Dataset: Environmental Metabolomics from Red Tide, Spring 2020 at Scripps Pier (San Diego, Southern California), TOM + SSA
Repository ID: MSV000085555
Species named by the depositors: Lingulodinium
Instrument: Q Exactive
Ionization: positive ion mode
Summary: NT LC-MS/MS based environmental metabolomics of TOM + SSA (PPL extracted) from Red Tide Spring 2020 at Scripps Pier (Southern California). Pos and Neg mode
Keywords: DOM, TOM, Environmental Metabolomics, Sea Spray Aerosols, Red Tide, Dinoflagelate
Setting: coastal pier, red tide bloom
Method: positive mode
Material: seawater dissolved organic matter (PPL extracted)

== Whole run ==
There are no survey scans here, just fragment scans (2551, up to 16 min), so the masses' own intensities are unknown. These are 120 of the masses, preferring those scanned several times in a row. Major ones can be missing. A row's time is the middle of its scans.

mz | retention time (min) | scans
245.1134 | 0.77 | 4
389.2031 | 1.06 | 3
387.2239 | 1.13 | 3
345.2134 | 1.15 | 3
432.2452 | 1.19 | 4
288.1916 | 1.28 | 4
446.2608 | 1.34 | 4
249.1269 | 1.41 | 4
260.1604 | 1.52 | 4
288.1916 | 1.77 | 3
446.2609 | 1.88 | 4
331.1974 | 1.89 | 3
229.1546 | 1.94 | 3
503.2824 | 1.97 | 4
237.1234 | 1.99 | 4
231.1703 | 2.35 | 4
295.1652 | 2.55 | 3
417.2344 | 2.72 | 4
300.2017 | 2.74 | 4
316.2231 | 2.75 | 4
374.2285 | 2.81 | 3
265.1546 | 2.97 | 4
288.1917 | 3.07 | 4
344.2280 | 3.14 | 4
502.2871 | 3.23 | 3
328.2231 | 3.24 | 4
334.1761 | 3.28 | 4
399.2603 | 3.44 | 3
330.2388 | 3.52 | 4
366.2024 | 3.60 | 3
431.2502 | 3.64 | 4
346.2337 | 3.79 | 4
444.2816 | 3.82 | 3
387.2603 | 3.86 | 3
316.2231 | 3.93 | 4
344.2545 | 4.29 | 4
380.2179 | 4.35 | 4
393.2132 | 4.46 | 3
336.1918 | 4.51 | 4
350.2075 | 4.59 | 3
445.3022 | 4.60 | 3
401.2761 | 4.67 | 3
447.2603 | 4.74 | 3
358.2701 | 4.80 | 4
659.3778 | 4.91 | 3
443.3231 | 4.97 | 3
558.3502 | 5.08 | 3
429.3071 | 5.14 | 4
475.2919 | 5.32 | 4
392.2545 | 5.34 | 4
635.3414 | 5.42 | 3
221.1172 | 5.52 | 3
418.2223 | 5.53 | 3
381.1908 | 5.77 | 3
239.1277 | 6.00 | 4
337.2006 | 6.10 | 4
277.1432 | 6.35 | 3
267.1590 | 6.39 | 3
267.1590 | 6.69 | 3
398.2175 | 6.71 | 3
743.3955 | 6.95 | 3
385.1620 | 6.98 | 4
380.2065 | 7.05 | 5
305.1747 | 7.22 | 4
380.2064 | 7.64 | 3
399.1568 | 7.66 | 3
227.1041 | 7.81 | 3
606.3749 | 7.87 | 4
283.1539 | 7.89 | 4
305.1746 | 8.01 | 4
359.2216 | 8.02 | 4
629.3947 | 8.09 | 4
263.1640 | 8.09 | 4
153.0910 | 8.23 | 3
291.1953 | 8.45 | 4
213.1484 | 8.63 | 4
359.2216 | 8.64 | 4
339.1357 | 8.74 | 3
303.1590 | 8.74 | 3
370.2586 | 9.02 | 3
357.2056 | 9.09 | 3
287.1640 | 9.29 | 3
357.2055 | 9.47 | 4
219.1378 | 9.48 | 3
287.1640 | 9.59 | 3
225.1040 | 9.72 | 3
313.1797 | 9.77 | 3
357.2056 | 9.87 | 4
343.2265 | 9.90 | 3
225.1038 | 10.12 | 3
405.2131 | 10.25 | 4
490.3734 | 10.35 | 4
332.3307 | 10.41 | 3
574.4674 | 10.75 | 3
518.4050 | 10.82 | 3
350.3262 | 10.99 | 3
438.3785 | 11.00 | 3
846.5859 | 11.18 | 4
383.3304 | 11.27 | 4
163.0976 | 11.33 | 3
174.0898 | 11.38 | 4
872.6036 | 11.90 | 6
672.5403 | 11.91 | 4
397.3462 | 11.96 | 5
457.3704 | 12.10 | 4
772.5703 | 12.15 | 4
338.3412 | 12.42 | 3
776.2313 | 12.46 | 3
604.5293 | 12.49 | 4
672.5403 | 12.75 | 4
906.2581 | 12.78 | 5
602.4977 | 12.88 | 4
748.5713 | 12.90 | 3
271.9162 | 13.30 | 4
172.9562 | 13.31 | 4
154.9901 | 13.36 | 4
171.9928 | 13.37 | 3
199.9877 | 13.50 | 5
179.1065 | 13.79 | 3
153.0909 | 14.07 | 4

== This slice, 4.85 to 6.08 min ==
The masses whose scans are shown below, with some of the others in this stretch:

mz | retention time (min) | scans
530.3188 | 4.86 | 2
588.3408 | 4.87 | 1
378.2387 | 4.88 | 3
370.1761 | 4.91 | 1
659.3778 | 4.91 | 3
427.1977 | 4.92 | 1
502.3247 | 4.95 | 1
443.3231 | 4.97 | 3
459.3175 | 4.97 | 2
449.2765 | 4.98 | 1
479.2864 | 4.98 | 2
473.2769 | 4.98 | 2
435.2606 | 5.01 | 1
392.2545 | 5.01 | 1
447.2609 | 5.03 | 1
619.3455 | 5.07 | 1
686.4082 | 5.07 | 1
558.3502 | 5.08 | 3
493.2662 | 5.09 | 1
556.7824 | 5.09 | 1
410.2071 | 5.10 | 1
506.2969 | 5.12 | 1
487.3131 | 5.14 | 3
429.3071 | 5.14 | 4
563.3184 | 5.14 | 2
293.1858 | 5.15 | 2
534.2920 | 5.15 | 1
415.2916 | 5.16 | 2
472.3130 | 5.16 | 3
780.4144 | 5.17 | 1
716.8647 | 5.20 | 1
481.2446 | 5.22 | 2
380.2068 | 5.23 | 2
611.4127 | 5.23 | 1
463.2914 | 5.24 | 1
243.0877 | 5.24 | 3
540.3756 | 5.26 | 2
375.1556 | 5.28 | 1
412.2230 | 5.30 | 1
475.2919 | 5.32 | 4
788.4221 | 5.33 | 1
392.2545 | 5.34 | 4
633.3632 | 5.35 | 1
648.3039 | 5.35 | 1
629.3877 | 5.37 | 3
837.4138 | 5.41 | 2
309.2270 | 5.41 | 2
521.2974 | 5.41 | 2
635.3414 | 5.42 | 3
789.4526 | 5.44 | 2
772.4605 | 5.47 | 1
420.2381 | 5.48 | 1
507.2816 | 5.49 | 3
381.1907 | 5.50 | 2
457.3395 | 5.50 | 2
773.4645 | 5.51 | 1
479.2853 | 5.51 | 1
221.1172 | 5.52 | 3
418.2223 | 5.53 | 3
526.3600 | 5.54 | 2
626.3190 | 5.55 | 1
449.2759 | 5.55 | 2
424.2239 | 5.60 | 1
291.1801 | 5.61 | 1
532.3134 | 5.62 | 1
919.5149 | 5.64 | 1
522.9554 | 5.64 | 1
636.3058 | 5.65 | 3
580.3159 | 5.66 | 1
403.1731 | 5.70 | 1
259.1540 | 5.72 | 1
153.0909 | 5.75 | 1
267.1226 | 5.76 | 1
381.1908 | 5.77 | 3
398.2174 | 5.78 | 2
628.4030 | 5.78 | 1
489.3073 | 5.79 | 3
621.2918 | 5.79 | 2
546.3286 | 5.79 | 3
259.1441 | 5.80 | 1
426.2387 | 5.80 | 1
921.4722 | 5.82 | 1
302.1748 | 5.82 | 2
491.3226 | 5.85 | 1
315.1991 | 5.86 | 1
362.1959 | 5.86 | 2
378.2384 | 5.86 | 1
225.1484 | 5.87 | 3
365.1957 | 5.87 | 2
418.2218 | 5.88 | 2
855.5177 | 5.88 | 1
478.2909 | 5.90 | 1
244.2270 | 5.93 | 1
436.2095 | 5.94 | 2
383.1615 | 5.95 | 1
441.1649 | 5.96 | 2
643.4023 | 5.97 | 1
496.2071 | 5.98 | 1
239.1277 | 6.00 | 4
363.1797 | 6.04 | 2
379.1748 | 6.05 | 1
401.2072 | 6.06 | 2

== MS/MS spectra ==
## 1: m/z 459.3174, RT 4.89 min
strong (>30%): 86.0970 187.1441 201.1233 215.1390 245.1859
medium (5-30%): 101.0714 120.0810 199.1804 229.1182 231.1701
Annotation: Fragment formulas: 187.1441 C9H19N2O2+, 86.0970 C5H12N+. Ion C22H43N4O6+, likely [M+H]+ of C22H42N4O6; structure open. (p = 0.97)

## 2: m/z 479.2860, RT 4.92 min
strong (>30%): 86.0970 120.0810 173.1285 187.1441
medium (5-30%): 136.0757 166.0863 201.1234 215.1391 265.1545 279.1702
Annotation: Ion C24H39N4O6+, likely [M+H]+ of C24H38N4O6; structure open. (p = 0.99) Likely class: Polypeptides.

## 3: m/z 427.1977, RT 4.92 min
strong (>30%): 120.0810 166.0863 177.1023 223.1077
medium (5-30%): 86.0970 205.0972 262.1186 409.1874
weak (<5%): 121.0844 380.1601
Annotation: Peaks explained: 223.1077 C11H15N2O3+, 205.0972 C11H13N2O2+, 177.1023 C10H13N2O+, 166.0863 C9H12NO2+. Ion C22H27N4O5+, likely [M+H]+ of C22H26N4O5; structure open. (p = 1.00). Likely class: Carboxylic acids and derivatives.
Chance of each structure for C22H26N4O5 [M+H]+: 12% PheGlyGlyPhe, NC(Cc1ccccc1)C(=O)NCC(=O)NCC(=O)NC(Cc1ccccc1)C(=O)O; 9% NCC(=O)NC(Cc1ccccc1)C(=O)NCC(=O)NC(Cc1ccccc1)C(=O)O (in silico); 3% NC(Cc1ccccc1)C(=O)NCC(=O)NC(Cc1ccccc1)C(=O)NCC(=O)O; 3% NCC(=O)NC(Cc1ccccc1)C(=O)OC(=O)C(Cc1ccccc1)NC(=O)CN (in silico); 73% none of these

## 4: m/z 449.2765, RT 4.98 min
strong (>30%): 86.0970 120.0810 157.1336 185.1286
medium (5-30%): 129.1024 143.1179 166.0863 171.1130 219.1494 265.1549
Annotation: Fragment formulas: 265.1549 C14H21N2O3+, 185.1286 C9H17N2O2+, 157.1336 C8H17N2O+, 86.0970 C5H12N+. Ion C23H37N4O5+, likely [M+H]+ of C23H36N4O5; structure open. (p = 0.96)

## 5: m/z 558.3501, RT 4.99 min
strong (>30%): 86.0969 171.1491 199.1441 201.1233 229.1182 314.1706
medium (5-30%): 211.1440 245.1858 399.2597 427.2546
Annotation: Assigned ions: 314.1706 C14H24N3O5+, 171.1491 C9H19N2O+. Ion C26H48N5O8+, likely [M+H]+ of C26H47N5O8; structure open. (p = 0.98)

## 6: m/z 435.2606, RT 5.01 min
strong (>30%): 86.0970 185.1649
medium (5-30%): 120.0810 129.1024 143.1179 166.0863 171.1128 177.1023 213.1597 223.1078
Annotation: Assigned product ions: 213.1597 C11H21N2O2+, 185.1649 C10H21N2O+, 166.0863 C9H12NO2+, 86.0970 C5H12N+. Ion C22H35N4O5+, likely [M+H]+ of C22H34N4O5; structure open. (p = 0.97) Likely class: Polypeptides.

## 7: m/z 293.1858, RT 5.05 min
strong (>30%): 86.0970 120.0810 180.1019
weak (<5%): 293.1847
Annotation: Assigned product ions: 180.1019 C10H14NO2+, 86.0970 C5H12N+. Ion C16H25N2O3+, likely [M+H]+ of C16H24N2O3; structure open. (p = 1.00).
Chance of each structure for C16H24N2O3 [M+H]+: 53% COC(=O)C(Cc1ccccc1)NC(=O)C(N)CC(C)C; 47% none of these

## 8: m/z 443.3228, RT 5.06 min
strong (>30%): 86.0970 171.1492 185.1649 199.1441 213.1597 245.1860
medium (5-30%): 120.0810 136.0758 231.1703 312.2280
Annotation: Peaks explained: 213.1597 C11H21N2O2+, 185.1649 C10H21N2O+, 86.0970 C5H12N+. Ion C22H43N4O5+, likely [M+H]+ of C22H42N4O5; structure open. (p = 0.99)

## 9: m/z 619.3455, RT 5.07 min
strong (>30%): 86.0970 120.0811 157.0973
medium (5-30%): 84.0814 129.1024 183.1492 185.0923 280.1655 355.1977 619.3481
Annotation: Fragment formulas: 157.0973 C7H13N2O2+, 86.0970 C5H12N+. Ion C30H47N6O8+, likely [M+H]+ of C30H46N6O8; structure open. (p = 0.92) Likely class: Polypeptides.

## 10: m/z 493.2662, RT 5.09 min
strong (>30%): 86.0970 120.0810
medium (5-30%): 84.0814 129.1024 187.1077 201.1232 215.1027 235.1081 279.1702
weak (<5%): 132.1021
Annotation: Assigned ions: 279.1702 C15H23N2O3+, 215.1027 C9H15N2O4+, 187.1077 C8H15N2O3+, 86.0970 C5H12N+. Ion C24H37N4O7+, likely [M+H]+ of C24H36N4O7; structure open. (p = 0.94) Likely class: Polypeptides.

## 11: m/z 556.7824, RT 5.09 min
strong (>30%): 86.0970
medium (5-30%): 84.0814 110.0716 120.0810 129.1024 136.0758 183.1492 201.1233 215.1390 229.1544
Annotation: Small ions: 136.0758 C8H10NO+, 129.1024 C6H13N2O+, 110.0716 C5H8N3+, 86.0970 C5H12N+, 84.0814 C5H10N+. No confident formula. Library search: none.

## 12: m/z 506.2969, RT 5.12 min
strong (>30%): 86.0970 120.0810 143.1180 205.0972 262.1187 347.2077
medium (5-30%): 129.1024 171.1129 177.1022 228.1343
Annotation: Peaks explained: 262.1187 C13H16N3O3+, 143.1180 C7H15N2O+, 86.0970 C5H12N+. Ion C25H40N5O6+, likely [M+H]+ of C25H39N5O6; structure open. (p = 0.99)

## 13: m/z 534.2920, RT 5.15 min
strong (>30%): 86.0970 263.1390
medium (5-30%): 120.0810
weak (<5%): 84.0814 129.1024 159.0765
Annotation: Fragment formulas: 263.1390 C14H19N2O3+, 159.0765 C6H11N2O3+, 86.0970 C5H12N+. Ion formula C26H40N5O7+; adduct and structure open. (p = 0.99) Likely class: Polypeptides.

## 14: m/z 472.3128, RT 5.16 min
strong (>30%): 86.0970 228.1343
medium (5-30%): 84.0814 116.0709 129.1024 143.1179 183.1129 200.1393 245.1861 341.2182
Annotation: Assigned product ions: 341.2182 C16H29N4O4+, 228.1343 C10H18N3O3+, 200.1393 C9H18N3O2+, 183.1129 C9H15N2O2+, 129.1024 C6H13N2O+, 86.0970 C5H12N+. Ion C22H42N5O6+, likely [M+H]+ of C22H41N5O6; structure open. (p = 0.96)

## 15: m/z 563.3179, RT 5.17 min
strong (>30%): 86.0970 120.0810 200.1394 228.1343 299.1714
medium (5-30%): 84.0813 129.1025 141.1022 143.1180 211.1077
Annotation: Assigned product ions: 299.1714 C13H23N4O4+, 228.1343 C10H18N3O3+, 211.1077 C10H15N2O3+, 200.1394 C9H18N3O2+, 141.1022 C7H13N2O+, 86.0970 C5H12N+. Ion C27H43N6O7+, likely [M+H]+ of C27H42N6O7; structure open. (p = 0.97).
Chance of each structure for C27H42N6O7 [M+H]+: 20% CC(C)CC(NC(=O)C(N)CC(N)=O)C(=O)NC(C)C(=O)NC(C(=O)NC(Cc1ccccc1)C(=O)O)C(C)C (in silico); 80% none of these

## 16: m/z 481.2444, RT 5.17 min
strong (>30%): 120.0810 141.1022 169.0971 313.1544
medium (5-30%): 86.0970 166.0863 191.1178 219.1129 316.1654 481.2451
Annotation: Ion C26H33N4O5+, likely [M+H]+ of C26H32N4O5; structure open. (p = 1.00).
Chance of each structure for C26H32N4O5 [M+H]+: 22% CC(NC(=O)C1CCCN1)C(=O)NC(Cc1ccccc1)C(=O)NC(Cc1ccccc1)C(=O)O (in silico); 78% none of these

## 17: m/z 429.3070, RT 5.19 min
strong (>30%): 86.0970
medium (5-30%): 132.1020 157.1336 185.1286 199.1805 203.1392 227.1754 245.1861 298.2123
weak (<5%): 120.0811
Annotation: Assigned ions: 245.1861 C12H25N2O3+, 227.1754 C12H23N2O2+, 199.1805 C11H23N2O+, 185.1286 C9H17N2O2+, 157.1336 C8H17N2O+, 86.0970 C5H12N+. Ion C21H41N4O5+, likely [M+H]+ of C21H40N4O5; structure open. (p = 0.99)

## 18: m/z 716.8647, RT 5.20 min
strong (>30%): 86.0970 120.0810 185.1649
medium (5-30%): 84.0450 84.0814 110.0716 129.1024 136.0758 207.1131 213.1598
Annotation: Small ions: 129.1024 C6H13N2O+, 110.0716 C5H8N3+, 86.0970 C5H12N+, 84.0814 C5H10N+, 84.0450 C4H6NO+. No confident formula. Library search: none.

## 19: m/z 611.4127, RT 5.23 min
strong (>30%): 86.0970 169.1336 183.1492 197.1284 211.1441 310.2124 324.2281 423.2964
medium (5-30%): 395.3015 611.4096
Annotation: Assigned ions: 324.2281 C17H30N3O3+, 310.2124 C16H28N3O3+, 211.1441 C11H19N2O2+, 197.1284 C10H17N2O2+, 183.1492 C10H19N2O+, 86.0970 C5H12N+. Ion C30H55N6O7+, likely [M+H]+ of C30H54N6O7; structure open. (p = 0.99)

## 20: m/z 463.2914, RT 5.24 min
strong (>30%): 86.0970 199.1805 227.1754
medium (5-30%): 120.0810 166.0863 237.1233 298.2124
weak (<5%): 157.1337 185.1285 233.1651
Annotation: Peaks explained: 298.2124 C15H28N3O3+, 237.1233 C12H17N2O3+, 227.1754 C12H23N2O2+, 199.1805 C11H23N2O+, 166.0863 C9H12NO2+, 86.0970 C5H12N+. Ion C24H39N4O5+, likely [M+H]+ of C24H38N4O5; structure open. (p = 0.99).
Chance of each structure for C24H38N4O5 [M+H]+: 18% CC(C)CC(N)C(=O)NC(CC(C)C)C(=O)NC(C)C(=O)NC(Cc1ccccc1)C(=O)O; 3% CCC(C)C(NC(=O)C(N)CC(C)C)C(=O)NC(C)C(=O)NC(Cc1ccccc1)C(=O)O (in silico); 79% none of these

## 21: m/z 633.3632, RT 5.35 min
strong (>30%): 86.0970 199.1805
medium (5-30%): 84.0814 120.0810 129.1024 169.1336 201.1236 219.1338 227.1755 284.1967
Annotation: Assigned ions: 284.1967 C14H26N3O3+, 219.1338 C9H19N2O4+, 199.1805 C11H23N2O+, 86.0970 C5H12N+. Tentative composition C28H53N6O8S+. (p = 0.87)

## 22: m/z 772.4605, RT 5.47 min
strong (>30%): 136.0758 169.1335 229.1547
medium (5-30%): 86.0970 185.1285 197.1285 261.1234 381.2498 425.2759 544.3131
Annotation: Assigned ions: 229.1547 C11H21N2O3+, 169.1335 C9H17N2O+, 136.0758 C8H10NO+, 86.0970 C5H12N+. Tentative composition C39H62N7O9+. (p = 0.69)

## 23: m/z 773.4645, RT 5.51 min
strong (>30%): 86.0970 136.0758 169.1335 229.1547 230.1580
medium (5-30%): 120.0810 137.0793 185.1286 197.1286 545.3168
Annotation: Small ions: 169.1335 C9H17N2O+, 136.0758 C8H10NO+, 86.0970 C5H12N+. No confident formula. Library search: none.

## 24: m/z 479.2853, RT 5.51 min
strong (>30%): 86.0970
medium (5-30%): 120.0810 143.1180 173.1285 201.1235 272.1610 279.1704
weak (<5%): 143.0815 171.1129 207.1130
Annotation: Assigned product ions: 143.1180 C7H15N2O+, 86.0970 C5H12N+. Ion C24H39N4O6+, likely [M+H]+ of C24H38N4O6; structure open. (p = 0.75)

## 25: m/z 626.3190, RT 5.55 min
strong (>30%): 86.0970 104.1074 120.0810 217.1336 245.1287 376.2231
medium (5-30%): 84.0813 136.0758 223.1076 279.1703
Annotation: Assigned ions: 376.2231 C20H30N3O4+, 217.1336 C13H17N2O+. Ion C32H44N5O8+, likely [M+H]+ of C32H43N5O8; structure open. (p = 0.76)

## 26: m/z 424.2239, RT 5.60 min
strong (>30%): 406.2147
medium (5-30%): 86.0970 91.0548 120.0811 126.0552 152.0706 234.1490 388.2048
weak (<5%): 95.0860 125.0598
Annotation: Mass differences fit H2O to 406.2147. Assigned product ions: 406.2147 C23H33ClNO3+, 234.1490 C14H20NO2+, 152.0706 C8H10NO2+. Ion C23H35ClNO4+, likely [M+H]+ of C23H34ClNO4; structure open. (p = 0.88)

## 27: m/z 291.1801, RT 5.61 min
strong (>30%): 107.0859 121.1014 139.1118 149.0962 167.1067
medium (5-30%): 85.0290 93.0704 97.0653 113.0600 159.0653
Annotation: Peaks explained: 149.0962 C10H13O+, 139.1118 C9H15O+, 107.0859 C8H11+. Ion C14H27O6+, likely [M+H]+ of C14H26O6; structure open. (p = 0.88)

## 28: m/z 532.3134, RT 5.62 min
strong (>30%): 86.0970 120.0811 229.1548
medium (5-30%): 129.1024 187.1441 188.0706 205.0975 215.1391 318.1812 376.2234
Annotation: Small ions: 129.1024 C6H13N2O+, 86.0970 C5H12N+. No confident formula. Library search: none.

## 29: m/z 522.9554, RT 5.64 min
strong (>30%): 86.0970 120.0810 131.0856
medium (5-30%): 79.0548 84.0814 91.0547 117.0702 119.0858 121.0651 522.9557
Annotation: Small ions: 131.0856 C10H11+, 117.0702 C9H9+, 91.0547 C7H7+, 86.0970 C5H12N+, 79.0548 C6H7+. No confident formula. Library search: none.

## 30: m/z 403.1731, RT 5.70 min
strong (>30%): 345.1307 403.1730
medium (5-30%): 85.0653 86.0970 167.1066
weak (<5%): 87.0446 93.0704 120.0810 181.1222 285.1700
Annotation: Small ions: 86.0970 C5H12N+, 85.0653 C5H9O+. No confident formula. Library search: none.

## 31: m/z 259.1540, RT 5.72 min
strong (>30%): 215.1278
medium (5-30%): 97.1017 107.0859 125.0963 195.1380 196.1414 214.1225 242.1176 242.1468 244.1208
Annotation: Mass differences fit CH2O2 + H2O to 195.1380, C6H10O5 to 97.1017. Small ions: 125.0963 C8H13O+, 107.0859 C8H11+, 97.1017 C7H13+. No confident formula. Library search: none.

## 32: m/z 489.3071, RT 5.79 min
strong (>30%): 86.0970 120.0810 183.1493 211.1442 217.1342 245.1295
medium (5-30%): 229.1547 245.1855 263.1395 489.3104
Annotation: Tentative composition C26H41N4O5+. This spectrum alone may not be enough to confirm it. (p = 0.58)

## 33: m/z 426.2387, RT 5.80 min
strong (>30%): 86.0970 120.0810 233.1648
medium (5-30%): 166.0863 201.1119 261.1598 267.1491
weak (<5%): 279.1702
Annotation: Fragments: 267.1491 C17H19N2O+, 261.1598 C15H21N2O2+, 233.1648 C14H21N2O+, 201.1119 C10H17O4+, 166.0863 C9H12NO2+, 86.0970 C5H12N+. Ion C24H32N3O4+, likely [M+H]+ of C24H31N3O4; structure open. (p = 1.00). Likely class: Polypeptides.
Chance of each structure for C24H31N3O4 [M+H]+: 25% Phe-Leu-Phe, CC(C)CC(NC(=O)C(N)Cc1ccccc1)C(=O)NC(Cc1ccccc1)C(=O)O; 14% Leu-Phe-Phe, CC(C)CC(N)C(=O)NC(Cc1ccccc1)C(=O)NC(Cc1ccccc1)C(=O)O; 4% Phe-Phe-Leu, CC(C)CC(NC(=O)C(Cc1ccccc1)NC(=O)C(N)Cc1ccccc1)C(=O)O; 3% Phe-Ile-Phe, CCC(C)C(NC(=O)C(N)Cc1ccccc1)C(=O)NC(Cc1ccccc1)C(=O)O; 54% none of these

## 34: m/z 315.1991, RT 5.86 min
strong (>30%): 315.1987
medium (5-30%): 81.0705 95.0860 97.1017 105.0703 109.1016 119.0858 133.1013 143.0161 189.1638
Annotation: Small ions: 109.1016 C8H13+, 105.0703 C8H9+, 97.1017 C7H13+, 95.0860 C7H11+, 81.0705 C6H9+. No confident formula. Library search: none.

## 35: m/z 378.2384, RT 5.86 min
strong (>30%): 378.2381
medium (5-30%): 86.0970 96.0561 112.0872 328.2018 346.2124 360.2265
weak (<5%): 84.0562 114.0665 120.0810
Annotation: Mass differences fit CH4O to 346.2124. Fragments: 346.2124 C19H28N3O3+, 328.2018 C19H26N3O2+, 96.0561 C4H6N3+. Tentative composition C20H32N3O4+. (p = 0.82)

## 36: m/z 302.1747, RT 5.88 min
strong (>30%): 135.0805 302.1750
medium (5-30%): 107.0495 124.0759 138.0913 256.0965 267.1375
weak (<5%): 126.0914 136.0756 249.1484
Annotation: Peaks explained: 267.1375 C18H19O2+, 138.0913 C8H12NO+, 135.0805 C9H11O+, 107.0495 C7H7O+. [M+H]+ of C18H23NO3; best candidate, uncertain: 4-[2-[4-(3-amino-2-hydroxypropoxy)phenyl]propan-2-yl]phenol, CC(C)(c1ccc(O)cc1)c1ccc(OCC(O)CN)cc1. (p = 0.57).
Chance of each structure: 57% 4-[2-[4-(3-amino-2-hydroxypropoxy)phenyl]propan-2-yl]phenol, CC(C)(c1ccc(O)cc1)c1ccc(OCC(O)CN)cc1 as [M+H]+; 3% 4-[2-[4-(oxiran-2-ylmethoxy)phenyl]propan-2-yl]phenol, CC(C)(c1ccc(O)cc1)c1ccc(OCC2CO2)cc1 as [M+NH4]+; 40% none of these

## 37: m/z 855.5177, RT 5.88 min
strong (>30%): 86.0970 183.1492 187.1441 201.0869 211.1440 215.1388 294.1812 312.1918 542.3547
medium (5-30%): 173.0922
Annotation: Small ions: 173.0922 C7H13N2O3+, 86.0970 C5H12N+. No confident formula. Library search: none.

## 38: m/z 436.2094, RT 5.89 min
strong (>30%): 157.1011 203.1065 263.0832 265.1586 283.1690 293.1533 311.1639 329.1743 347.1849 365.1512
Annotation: Probably not a sample metabolite as such: calcium adduct ion, CaC17H36N2O8+. (p = 0.63)

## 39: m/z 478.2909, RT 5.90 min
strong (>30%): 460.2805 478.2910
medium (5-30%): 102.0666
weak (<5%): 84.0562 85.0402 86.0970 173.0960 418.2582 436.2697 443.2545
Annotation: Mass differences fit H2O to 460.2805. Assigned product ions: 460.2805 C25H38N3O5+, 102.0666 C3H8N3O+. Ion C25H40N3O6+, likely [M+H]+ of C25H39N3O6; structure open. (p = 0.85)

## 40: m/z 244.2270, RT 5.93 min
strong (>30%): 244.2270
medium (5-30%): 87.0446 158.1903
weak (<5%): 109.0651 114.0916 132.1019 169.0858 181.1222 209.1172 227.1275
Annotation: Fragment formulas: 158.1903 C10H24N+, 87.0446 C4H7O2+. [M]+ of C14H30NO2, probably 3-carboxypropyl-dimethyl-octylazanium, CCCCCCCC[N+](C)(C)CCCC(=O)O. (p = 0.77).
Chance of each structure for C14H30NO2 [M]+: 77% 3-carboxypropyl-dimethyl-octylazanium, CCCCCCCC[N+](C)(C)CCCC(=O)O; 23% none of these

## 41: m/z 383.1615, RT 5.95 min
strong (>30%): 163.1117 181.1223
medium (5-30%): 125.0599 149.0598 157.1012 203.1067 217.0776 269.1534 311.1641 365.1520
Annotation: Mass differences fit H2O to 365.1520. Small ions: 163.1117 C11H15O+, 157.1012 C12H13+, 125.0599 C7H9O2+. No confident formula. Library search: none.

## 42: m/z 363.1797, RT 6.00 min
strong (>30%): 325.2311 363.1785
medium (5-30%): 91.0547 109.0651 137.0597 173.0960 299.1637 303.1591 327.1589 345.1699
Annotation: Mass differences fit H2O to 345.1699, 2 H2O to 327.1589, CH2O2 + H2O to 299.1637. Fragments: 345.1699 C20H25O5+, 327.1589 C20H23O4+, 299.1637 C19H23O3+, 173.0960 C12H13O+. Ion C20H27O6+, likely [M+H]+ of C20H26O6; structure open.

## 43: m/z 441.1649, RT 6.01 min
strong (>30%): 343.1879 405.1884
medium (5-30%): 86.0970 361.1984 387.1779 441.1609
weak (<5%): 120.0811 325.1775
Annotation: Mass differences fit HCl to 405.1884. Peaks explained: 405.1884 C20H30NaO7+, 361.1984 C19H30NaO5+, 343.1879 C19H28NaO4+. Ion C20H31ClNaO7+, likely [M+Na]+ of C20H31ClO7; structure open. (p = 0.87)

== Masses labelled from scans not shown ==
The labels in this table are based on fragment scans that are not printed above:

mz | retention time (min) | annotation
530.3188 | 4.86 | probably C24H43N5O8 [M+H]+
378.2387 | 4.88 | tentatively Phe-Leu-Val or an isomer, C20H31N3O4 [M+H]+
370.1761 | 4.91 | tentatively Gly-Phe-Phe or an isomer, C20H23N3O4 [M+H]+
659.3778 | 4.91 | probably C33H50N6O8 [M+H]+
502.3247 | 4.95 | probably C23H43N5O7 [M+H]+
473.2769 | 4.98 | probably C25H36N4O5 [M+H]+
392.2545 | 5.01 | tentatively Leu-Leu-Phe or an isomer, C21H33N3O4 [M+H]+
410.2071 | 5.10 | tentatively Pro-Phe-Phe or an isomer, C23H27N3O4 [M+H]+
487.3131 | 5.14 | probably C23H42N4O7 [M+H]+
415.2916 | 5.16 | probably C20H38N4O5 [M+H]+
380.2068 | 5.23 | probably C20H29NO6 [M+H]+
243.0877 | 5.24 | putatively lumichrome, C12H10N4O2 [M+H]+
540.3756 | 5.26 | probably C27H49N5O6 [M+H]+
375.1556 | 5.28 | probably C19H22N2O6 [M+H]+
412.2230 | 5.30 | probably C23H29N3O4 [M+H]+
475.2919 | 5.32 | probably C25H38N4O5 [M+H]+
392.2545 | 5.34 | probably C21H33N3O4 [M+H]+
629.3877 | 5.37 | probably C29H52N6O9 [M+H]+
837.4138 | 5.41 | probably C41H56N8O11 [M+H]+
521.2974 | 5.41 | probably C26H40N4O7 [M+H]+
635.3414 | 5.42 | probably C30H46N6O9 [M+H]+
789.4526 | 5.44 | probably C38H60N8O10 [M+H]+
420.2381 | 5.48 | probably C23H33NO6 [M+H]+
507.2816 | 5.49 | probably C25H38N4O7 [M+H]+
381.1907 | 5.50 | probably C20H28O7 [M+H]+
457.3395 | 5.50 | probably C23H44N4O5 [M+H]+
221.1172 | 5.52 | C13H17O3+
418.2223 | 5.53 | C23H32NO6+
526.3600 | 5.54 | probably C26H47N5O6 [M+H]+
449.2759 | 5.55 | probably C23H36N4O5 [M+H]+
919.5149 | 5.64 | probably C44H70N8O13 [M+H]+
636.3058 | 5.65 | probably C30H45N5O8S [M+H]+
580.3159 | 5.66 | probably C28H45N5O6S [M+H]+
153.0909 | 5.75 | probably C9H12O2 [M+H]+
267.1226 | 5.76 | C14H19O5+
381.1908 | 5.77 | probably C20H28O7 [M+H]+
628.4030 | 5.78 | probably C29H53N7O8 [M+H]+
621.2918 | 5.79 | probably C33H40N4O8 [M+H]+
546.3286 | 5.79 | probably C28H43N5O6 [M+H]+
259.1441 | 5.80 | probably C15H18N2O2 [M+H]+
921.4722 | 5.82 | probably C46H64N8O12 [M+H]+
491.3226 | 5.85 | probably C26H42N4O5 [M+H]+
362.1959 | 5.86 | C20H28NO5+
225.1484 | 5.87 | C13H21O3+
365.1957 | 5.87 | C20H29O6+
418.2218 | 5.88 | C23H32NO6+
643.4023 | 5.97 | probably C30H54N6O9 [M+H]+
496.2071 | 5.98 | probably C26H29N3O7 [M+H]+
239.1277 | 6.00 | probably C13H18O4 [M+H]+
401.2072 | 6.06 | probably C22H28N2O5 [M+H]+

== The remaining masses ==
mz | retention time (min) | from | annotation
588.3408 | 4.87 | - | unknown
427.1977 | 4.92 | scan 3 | probably C22H26N4O5 [M+H]+
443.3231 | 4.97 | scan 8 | probably C22H42N4O5 [M+H]+
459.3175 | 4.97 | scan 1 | probably C22H42N4O6 [M+H]+
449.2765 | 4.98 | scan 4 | probably C23H36N4O5 [M+H]+
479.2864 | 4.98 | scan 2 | probably C24H38N4O6 [M+H]+
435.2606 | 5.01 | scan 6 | probably C22H34N4O5 [M+H]+
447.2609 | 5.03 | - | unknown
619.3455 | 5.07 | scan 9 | probably C30H46N6O8 [M+H]+
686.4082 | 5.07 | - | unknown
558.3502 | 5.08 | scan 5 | probably C26H47N5O8 [M+H]+
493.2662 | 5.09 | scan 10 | probably C24H36N4O7 [M+H]+
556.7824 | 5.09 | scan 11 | unknown
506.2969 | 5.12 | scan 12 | probably C25H39N5O6 [M+H]+
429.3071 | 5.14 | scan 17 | probably C21H40N4O5 [M+H]+
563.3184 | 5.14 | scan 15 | probably C27H42N6O7 [M+H]+
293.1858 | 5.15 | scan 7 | probably C16H24N2O3 [M+H]+
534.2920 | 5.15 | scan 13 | C26H40N5O7+
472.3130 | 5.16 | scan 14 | probably C22H41N5O6 [M+H]+
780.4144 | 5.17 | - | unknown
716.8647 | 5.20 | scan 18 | unknown
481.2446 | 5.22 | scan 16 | probably C26H32N4O5 [M+H]+
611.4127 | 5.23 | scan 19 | probably C30H54N6O7 [M+H]+
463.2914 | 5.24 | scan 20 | probably C24H38N4O5 [M+H]+
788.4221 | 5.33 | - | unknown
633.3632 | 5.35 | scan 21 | tentatively C28H53N6O8S+
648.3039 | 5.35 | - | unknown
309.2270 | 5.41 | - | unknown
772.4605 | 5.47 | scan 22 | tentatively C39H62N7O9+
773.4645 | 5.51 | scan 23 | unknown
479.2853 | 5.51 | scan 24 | probably C24H38N4O6 [M+H]+
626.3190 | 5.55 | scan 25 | probably C32H43N5O8 [M+H]+
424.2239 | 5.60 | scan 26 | probably C23H34ClNO4 [M+H]+
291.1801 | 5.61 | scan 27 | probably C14H26O6 [M+H]+
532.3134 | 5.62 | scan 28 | unknown
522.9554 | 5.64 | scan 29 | unknown
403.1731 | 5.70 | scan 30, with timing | probably [M+Na]+ of the molecule that gives 381.1908 (C20H28O7)
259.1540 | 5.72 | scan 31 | unknown
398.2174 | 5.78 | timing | probably [M+NH4]+ of the molecule that gives 381.1908 (C20H28O7)
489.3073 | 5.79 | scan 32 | tentatively C26H41N4O5+
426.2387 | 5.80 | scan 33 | probably C24H31N3O4 [M+H]+
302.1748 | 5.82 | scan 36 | tentatively 4-[2-[4-(3-amino-2-hydroxypropoxy)phenyl]propan-2-yl]phenol, C18H23NO3 [M+H]+, usually a lab contaminant
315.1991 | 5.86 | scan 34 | unknown
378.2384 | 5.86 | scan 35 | tentatively C20H32N3O4+
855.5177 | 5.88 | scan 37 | unknown
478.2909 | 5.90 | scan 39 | probably C25H39N3O6 [M+H]+
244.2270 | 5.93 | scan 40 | likely 3-carboxypropyl-dimethyl-octylazanium, C14H30NO2 [M]+, usually a lab contaminant
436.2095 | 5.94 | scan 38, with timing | probably [M+NH4]+ of the molecule that gives 441.1649 (C20H31ClO7)
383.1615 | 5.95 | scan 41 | unknown
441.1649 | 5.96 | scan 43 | probably C20H31ClO7 [M+Na]+
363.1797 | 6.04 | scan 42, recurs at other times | probably C20H26O6 [M+H]+ (perhaps background, or a peak's tail)
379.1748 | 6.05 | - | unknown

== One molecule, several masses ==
- At 5.77 min, 3 masses probably come from one molecule, C20H28O7: 381.1908 [M+H]+, 403.1731 [M+Na]+ and 398.2174 [M+NH4]+.
- At 5.96 min, 2 masses probably come from one molecule, C20H31ClO7: 441.1649 [M+Na]+ and 436.2095 [M+NH4]+.